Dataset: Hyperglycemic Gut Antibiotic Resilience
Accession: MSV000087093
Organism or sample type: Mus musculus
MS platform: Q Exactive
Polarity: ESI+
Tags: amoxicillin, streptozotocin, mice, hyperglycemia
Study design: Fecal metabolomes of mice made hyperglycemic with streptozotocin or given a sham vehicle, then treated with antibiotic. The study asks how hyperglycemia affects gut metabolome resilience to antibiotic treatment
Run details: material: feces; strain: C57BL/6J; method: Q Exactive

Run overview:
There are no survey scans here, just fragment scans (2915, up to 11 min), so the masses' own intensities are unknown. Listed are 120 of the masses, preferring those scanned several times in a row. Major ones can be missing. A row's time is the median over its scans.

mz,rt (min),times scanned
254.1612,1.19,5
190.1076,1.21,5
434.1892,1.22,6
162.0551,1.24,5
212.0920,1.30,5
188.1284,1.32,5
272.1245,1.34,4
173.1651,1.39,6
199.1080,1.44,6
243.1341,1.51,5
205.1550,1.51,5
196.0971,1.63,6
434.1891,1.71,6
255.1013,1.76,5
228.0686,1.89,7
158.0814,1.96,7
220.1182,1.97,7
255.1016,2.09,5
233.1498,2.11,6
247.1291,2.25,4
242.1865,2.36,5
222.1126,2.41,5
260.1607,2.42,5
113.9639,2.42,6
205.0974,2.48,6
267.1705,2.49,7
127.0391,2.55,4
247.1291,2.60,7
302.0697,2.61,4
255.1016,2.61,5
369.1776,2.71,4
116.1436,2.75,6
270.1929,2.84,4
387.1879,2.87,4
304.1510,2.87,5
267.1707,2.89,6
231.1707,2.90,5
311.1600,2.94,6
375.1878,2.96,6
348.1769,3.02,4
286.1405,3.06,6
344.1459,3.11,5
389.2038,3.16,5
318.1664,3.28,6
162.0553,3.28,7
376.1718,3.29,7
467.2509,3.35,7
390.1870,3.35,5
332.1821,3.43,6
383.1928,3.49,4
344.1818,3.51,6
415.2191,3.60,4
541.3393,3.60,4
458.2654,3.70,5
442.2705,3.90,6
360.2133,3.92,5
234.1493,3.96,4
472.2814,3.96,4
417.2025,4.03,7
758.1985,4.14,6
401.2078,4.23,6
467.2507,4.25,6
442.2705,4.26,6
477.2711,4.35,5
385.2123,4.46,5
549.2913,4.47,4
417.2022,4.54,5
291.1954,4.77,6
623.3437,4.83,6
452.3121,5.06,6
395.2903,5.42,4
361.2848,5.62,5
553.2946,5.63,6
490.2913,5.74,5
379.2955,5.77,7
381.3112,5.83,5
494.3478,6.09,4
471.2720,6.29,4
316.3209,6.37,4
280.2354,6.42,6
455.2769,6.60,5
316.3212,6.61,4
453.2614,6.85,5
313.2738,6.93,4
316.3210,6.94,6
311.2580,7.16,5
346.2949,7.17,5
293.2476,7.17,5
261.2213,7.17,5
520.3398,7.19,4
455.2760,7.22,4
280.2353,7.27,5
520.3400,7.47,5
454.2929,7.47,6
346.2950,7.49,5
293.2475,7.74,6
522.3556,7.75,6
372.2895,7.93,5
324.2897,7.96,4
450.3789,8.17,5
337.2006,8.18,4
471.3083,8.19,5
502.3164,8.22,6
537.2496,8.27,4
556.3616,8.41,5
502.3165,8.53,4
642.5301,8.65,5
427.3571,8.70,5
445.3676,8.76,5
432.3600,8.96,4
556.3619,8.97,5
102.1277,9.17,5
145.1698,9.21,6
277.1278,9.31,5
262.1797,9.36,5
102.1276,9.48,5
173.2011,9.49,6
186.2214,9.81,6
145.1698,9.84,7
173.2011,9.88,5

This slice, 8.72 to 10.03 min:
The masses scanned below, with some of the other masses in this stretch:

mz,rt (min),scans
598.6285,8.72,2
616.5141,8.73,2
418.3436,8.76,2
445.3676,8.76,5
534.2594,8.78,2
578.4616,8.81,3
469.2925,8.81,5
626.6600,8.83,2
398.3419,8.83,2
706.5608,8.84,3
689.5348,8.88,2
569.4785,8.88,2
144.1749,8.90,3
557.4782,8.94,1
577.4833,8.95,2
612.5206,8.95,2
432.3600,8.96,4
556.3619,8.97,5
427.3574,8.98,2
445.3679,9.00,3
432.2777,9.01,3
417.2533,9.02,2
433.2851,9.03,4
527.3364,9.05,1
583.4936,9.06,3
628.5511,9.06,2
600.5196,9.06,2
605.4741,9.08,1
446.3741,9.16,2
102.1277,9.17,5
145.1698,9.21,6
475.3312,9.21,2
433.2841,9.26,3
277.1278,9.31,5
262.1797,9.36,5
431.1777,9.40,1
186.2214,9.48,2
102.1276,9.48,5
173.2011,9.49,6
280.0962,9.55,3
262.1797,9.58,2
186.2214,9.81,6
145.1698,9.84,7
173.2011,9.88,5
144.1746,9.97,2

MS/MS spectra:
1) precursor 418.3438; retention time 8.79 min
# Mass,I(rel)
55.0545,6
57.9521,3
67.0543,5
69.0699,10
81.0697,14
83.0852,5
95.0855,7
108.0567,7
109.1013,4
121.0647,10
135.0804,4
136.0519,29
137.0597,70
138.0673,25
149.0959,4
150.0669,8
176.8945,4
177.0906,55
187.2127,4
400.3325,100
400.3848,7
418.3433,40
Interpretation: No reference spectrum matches. Tentative formulas, best first: C25H44N3O2+ 0.81. Top candidate: [M+H]+ of C25H43N3O2. If C25H44N3O2+: fragments: 400.3325 C25H42N3O+, 177.0906 C11H13O2+, 150.0669 C7H8N3O+, 149.0959 C10H13O+, 137.0597 C8H9O2+, 121.0647 C8H9O+, 109.1013 C8H13+, 95.0855 C7H11+, 83.0852 C6H11+, 81.0697 C6H9+, 69.0699 C5H9+, 67.0543 C5H7+, 55.0545 C4H7+. Losses from the precursor: H2O to 400.3325.

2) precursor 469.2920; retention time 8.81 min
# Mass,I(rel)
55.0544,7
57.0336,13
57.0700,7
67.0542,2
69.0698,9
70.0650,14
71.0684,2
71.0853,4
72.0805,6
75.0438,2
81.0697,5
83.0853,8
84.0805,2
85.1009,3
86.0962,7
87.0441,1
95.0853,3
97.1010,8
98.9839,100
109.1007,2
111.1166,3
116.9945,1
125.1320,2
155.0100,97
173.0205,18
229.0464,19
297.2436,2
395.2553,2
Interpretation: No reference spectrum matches. Formula: undetermined. By mass alone: 97.1010 C7H13+, 86.0962 C5H12N+, 83.0853 C6H11+, 72.0805 C4H10N+, 70.0650 C4H8N+, 69.0698 C5H9+, 57.0700 C4H9+, 57.0336 C3H5O+, 55.0544 C4H7+.

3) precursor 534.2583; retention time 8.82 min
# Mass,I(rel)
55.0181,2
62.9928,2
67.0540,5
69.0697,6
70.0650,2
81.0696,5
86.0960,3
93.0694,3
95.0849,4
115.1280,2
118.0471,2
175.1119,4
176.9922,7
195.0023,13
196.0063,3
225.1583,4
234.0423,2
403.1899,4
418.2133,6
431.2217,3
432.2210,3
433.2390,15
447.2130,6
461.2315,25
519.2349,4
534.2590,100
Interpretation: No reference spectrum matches. Formula: undetermined. By mass alone: 95.0849 C7H11+, 93.0694 C7H9+, 86.0960 C5H12N+, 81.0696 C6H9+, 70.0650 C4H8N+, 69.0697 C5H9+, 67.0540 C5H7+, 55.0181 C3H3O+.

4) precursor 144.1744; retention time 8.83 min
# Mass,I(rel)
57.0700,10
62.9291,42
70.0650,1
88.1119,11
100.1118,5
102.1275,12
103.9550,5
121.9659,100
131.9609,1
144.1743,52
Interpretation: Tentative composition C9H22N+. Some main peaks are unassigned, so the spectrum may be mixed.

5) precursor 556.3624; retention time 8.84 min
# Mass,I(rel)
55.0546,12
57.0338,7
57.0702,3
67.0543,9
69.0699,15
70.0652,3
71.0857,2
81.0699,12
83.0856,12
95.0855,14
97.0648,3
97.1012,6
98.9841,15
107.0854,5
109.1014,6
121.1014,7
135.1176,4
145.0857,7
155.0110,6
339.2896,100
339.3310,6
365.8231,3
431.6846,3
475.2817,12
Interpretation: Likely the lipid LPG 20:1 (C26H51O9P, [M+NH4]+). Confidence 0.77.
Fragment ions: m/z 55.0546 C4H7+; m/z 57.0338 C3H5O+; m/z 67.0543 C5H7+; m/z 69.0699 C5H9+; m/z 81.0699 C6H9+; m/z 83.0856 C6H11+; m/z 95.0855 C7H11+; m/z 97.1012 C7H13+; m/z 98.9841 H4O4P+; m/z 107.0854 C8H11+; m/z 109.1014 C8H13+; m/z 121.1014 C9H13+; m/z 135.1176 C10H15+; m/z 145.0857 C7H13O3+; m/z 155.0110 C3H8O5P+; m/z 339.2896 C21H39O3+; m/z 475.2817 C24H44O7P+

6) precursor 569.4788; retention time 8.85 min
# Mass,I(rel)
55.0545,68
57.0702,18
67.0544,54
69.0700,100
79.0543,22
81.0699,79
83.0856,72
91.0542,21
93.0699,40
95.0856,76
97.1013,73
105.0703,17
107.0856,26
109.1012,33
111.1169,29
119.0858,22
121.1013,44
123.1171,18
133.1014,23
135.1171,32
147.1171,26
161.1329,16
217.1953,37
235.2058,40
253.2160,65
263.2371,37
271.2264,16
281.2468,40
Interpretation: Tentative composition C34H65O6+. Confidence 0.85.
Fragment ions: m/z 55.0545 C4H7+; m/z 57.0702 C4H9+; m/z 67.0544 C5H7+; m/z 69.0700 C5H9+; m/z 79.0543 C6H7+; m/z 81.0699 C6H9+; m/z 83.0856 C6H11+; m/z 91.0542 C7H7+; m/z 93.0699 C7H9+; m/z 95.0856 C7H11+; m/z 97.1013 C7H13+; m/z 105.0703 C8H9+; m/z 107.0856 C8H11+; m/z 109.1012 C8H13+; m/z 111.1169 C8H15+; m/z 119.0858 C9H11+; m/z 121.1013 C9H13+; m/z 123.1171 C9H15+; m/z 133.1014 C10H13+; m/z 135.1171 C10H15+; m/z 147.1171 C11H15+; m/z 161.1329 C12H17+; m/z 217.1953 C16H25+; m/z 235.2058 C16H27O+; m/z 253.2160 C16H29O2+; m/z 263.2371 C18H31O+; m/z 271.2264 C16H31O3+; m/z 281.2468 C18H33O2+

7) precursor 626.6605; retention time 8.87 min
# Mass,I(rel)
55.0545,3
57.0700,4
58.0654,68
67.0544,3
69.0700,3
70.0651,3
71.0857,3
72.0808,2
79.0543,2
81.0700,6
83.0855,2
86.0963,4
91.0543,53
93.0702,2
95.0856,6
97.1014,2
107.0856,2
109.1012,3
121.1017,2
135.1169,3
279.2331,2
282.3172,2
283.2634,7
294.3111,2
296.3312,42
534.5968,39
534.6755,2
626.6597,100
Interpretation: [M]+ of C44H84N; a weak lead is benzyl-methyl-dioctadecylazanium, CCCCCCCCCCCCCCCCCC[N+](C)(CCCCCCCCCCCCCCCCCC)Cc1ccccc1 or something close to it. Confidence 0.65. Class: Benzene and substituted derivatives.
Fragment ions: m/z 55.0545 C4H7+; m/z 57.0700 C4H9+; m/z 58.0654 C3H8N+; m/z 67.0544 C5H7+; m/z 69.0700 C5H9+; m/z 70.0651 C4H8N+; m/z 81.0700 C6H9+; m/z 86.0963 C5H12N+; m/z 91.0543 C7H7+; m/z 95.0856 C7H11+; m/z 296.3312 C20H42N+; m/z 534.5968 C37H76N+ (loss of C7H8); m/z 626.6597 C44H84N+ (precursor)

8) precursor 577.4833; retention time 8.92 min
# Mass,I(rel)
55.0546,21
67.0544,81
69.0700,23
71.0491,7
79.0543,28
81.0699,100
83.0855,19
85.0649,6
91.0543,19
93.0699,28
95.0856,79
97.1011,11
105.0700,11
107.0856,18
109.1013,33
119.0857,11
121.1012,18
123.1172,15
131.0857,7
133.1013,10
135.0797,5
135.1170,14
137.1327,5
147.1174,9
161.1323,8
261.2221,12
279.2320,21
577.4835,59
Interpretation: Ion formula C36H65O5+; adduct and structure open. A better scan would help confirm this. Confidence 0.90.
Fragment ions: m/z 55.0546 C4H7+; m/z 67.0544 C5H7+; m/z 69.0700 C5H9+; m/z 71.0491 C4H7O+; m/z 79.0543 C6H7+; m/z 81.0699 C6H9+; m/z 83.0855 C6H11+; m/z 85.0649 C5H9O+; m/z 91.0543 C7H7+; m/z 93.0699 C7H9+; m/z 95.0856 C7H11+; m/z 97.1011 C7H13+; m/z 105.0700 C8H9+; m/z 107.0856 C8H11+; m/z 109.1013 C8H13+; m/z 119.0857 C9H11+; m/z 121.1012 C9H13+; m/z 123.1172 C9H15+; m/z 131.0857 C10H11+; m/z 133.1013 C10H13+; m/z 135.0797 C9H11O+; m/z 135.1170 C10H15+; m/z 137.1327 C10H17+; m/z 147.1174 C11H15+; m/z 161.1323 C12H17+; m/z 261.2221 C18H29O+; m/z 279.2320 C18H31O2+; m/z 577.4835 C36H65O5+ (precursor)

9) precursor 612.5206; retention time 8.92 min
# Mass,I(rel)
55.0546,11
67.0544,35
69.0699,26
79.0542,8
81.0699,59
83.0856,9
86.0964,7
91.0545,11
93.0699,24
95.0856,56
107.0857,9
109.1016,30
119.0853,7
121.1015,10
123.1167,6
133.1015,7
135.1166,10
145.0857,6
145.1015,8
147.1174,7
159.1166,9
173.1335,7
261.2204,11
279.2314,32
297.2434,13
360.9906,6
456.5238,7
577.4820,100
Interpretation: Tentative composition C36H70NO6+.
Fragment ions: m/z 55.0546 C4H7+; m/z 67.0544 C5H7+; m/z 69.0699 C5H9+; m/z 79.0542 C6H7+; m/z 81.0699 C6H9+; m/z 83.0856 C6H11+; m/z 91.0545 C7H7+; m/z 93.0699 C7H9+; m/z 95.0856 C7H11+; m/z 107.0857 C8H11+; m/z 109.1016 C8H13+; m/z 119.0853 C9H11+; m/z 121.1015 C9H13+; m/z 123.1167 C9H15+; m/z 133.1015 C10H13+; m/z 135.1166 C10H15+; m/z 145.0857 C7H13O3+; m/z 145.1015 C11H13+; m/z 147.1174 C11H15+; m/z 159.1166 C12H15+; m/z 261.2204 C18H29O+; m/z 279.2314 C18H31O2+; m/z 297.2434 C18H33O3+; m/z 577.4820 C36H65O5+ (loss of H2O + NH3)

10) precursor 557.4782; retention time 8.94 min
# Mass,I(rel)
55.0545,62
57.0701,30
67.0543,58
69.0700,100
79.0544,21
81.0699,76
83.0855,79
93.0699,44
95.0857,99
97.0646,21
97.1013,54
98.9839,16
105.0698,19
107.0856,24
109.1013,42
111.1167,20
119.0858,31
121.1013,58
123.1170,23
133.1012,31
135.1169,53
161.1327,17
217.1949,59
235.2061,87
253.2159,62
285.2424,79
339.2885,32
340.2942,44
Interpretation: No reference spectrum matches. Tentative formulas, best first: C33H65O6+ 0.90. Top candidate: [M+H]+ of C33H64O6. If C33H65O6+: assigned ions: 339.2885 C21H39O3+, 285.2424 C17H33O3+, 253.2159 C16H29O2+, 235.2061 C16H27O+, 217.1949 C16H25+, 161.1327 C12H17+, 135.1169 C10H15+, 133.1012 C10H13+, 123.1170 C9H15+, 121.1013 C9H13+, 119.0858 C9H11+, 111.1167 C8H15+, 109.1013 C8H13+, 107.0856 C8H11+, 105.0698 C8H9+, 97.1013 C7H13+, 97.0646 C6H9O+, 95.0857 C7H11+, 93.0699 C7H9+, 83.0855 C6H11+, 81.0699 C6H9+, 79.0544 C6H7+, 69.0700 C5H9+, 67.0543 C5H7+, 57.0701 C4H9+, 55.0545 C4H7+.

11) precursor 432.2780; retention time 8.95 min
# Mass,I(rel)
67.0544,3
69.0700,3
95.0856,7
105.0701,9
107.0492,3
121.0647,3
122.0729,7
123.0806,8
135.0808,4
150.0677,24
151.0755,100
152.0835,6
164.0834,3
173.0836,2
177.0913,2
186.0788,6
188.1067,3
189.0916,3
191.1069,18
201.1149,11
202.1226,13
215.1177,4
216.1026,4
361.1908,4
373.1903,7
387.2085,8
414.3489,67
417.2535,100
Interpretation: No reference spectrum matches. Formula: undetermined. By mass alone: 123.0806 C8H11O+, 105.0701 C8H9+, 95.0856 C7H11+.

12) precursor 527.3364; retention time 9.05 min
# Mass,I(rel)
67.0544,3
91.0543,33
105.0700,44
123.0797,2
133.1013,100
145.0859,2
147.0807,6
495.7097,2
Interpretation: Tentative composition C32H47O6+. Confidence 0.78.
Fragment ions: m/z 91.0543 C7H7+; m/z 105.0700 C8H9+; m/z 133.1013 C10H13+; m/z 147.0807 C10H11O+

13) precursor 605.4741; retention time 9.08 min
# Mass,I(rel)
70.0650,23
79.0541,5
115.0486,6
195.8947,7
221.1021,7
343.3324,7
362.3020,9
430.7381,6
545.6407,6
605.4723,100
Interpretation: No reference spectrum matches. Formula: undetermined. By mass alone: 79.0541 C6H7+, 70.0650 C4H8N+. Commonly read as 70.0650 (proline immonium), though other structures fit.

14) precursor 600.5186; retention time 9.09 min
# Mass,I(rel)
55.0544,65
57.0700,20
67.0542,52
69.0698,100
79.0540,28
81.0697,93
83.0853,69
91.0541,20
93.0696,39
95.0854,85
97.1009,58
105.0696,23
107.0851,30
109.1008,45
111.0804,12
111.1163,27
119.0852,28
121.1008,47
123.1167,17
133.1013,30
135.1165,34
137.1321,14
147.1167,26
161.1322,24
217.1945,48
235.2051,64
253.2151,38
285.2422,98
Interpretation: Tentative composition C35H70NO6+.
Fragment ions: m/z 55.0544 C4H7+; m/z 57.0700 C4H9+; m/z 67.0542 C5H7+; m/z 69.0698 C5H9+; m/z 79.0540 C6H7+; m/z 81.0697 C6H9+; m/z 83.0853 C6H11+; m/z 91.0541 C7H7+; m/z 93.0696 C7H9+; m/z 95.0854 C7H11+; m/z 97.1009 C7H13+; m/z 105.0696 C8H9+; m/z 107.0851 C8H11+; m/z 109.1008 C8H13+; m/z 111.0804 C7H11O+; m/z 111.1163 C8H15+; m/z 119.0852 C9H11+; m/z 121.1008 C9H13+; m/z 123.1167 C9H15+; m/z 133.1013 C10H13+; m/z 135.1165 C10H15+; m/z 137.1321 C10H17+; m/z 147.1167 C11H15+; m/z 161.1322 C12H17+; m/z 217.1945 C16H25+; m/z 235.2051 C16H27O+; m/z 253.2151 C16H29O2+; m/z 285.2422 C17H33O3+

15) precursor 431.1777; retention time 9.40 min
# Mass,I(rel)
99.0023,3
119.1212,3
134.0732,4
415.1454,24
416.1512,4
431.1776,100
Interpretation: Tentative composition C26H27N2O2S+. A better scan would help confirm this.

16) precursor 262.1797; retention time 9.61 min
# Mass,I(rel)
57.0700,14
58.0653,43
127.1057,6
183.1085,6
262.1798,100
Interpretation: Ion formula C16H24NO2+; adduct and structure open. Confidence 0.96.
Fragment ions: m/z 57.0700 C4H9+; m/z 58.0653 C3H8N+; m/z 262.1798 C16H24NO2+ (precursor)
Possible structures for C16H25NO3 [M+H-H2O]+ (probability): Axomadol, COc1cccc(C2(O)CC(O)CCC2CN(C)C)c1: 26%; not listed: 74%

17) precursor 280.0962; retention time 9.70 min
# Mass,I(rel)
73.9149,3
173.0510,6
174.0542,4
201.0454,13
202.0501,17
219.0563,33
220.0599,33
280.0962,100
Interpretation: Reads as calcium adduct ion (CaC11H18N3O3+). Confidence 0.67.

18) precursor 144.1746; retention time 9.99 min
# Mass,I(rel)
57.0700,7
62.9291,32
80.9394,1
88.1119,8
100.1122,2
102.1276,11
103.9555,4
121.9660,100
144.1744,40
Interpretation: Tentative composition C9H22N+. Some main peaks are unassigned, so the spectrum may be mixed.

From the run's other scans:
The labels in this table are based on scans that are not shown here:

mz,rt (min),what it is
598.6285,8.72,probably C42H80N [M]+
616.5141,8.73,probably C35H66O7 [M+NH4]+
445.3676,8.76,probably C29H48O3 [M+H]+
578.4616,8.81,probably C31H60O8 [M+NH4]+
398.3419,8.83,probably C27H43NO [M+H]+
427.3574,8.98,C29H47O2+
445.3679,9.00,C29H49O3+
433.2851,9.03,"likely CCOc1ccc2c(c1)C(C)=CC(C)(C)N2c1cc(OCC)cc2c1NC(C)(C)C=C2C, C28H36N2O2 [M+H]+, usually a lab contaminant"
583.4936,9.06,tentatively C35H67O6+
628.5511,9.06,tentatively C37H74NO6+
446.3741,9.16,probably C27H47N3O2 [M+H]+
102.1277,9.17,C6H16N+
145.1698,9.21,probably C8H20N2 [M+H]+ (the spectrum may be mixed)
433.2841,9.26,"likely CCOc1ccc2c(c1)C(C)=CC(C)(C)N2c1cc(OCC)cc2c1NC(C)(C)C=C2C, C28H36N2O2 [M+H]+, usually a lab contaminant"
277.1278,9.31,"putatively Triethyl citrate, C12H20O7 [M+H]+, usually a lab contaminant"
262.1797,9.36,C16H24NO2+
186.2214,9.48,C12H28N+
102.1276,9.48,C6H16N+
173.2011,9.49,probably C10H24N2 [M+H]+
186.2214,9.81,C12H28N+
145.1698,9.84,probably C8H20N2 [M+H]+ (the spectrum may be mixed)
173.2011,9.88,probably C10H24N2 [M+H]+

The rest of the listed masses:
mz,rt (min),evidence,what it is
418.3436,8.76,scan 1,not assigned
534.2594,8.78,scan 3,not assigned
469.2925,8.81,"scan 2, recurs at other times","not assigned (perhaps background, or a peak's tail)"
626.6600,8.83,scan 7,"tentatively benzyl-methyl-dioctadecylazanium or an isomer, C44H84N [M]+, usually a lab contaminant"
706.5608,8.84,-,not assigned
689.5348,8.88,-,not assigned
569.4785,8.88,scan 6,tentatively C34H65O6+
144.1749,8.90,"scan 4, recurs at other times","tentatively C9H22N+ (the spectrum may be mixed) (perhaps background, or a peak's tail)"
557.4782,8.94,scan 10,not assigned
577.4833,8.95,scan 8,probably C36H65O5+
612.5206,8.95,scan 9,tentatively C36H70NO6+
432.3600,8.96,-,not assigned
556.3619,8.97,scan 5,"likely LPG 20:1, C26H51O9P [M+NH4]+"
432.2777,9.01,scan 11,not assigned
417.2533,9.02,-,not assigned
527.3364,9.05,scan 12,tentatively C32H47O6+
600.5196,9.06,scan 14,tentatively C35H70NO6+
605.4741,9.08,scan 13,not assigned
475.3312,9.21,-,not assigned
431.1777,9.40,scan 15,tentatively C26H27N2O2S+
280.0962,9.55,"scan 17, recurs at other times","probably a calcium adduct ion (perhaps background, or a peak's tail)"
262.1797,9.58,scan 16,C16H24NO2+
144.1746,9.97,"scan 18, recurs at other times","tentatively C9H22N+ (the spectrum may be mixed) (perhaps background, or a peak's tail)"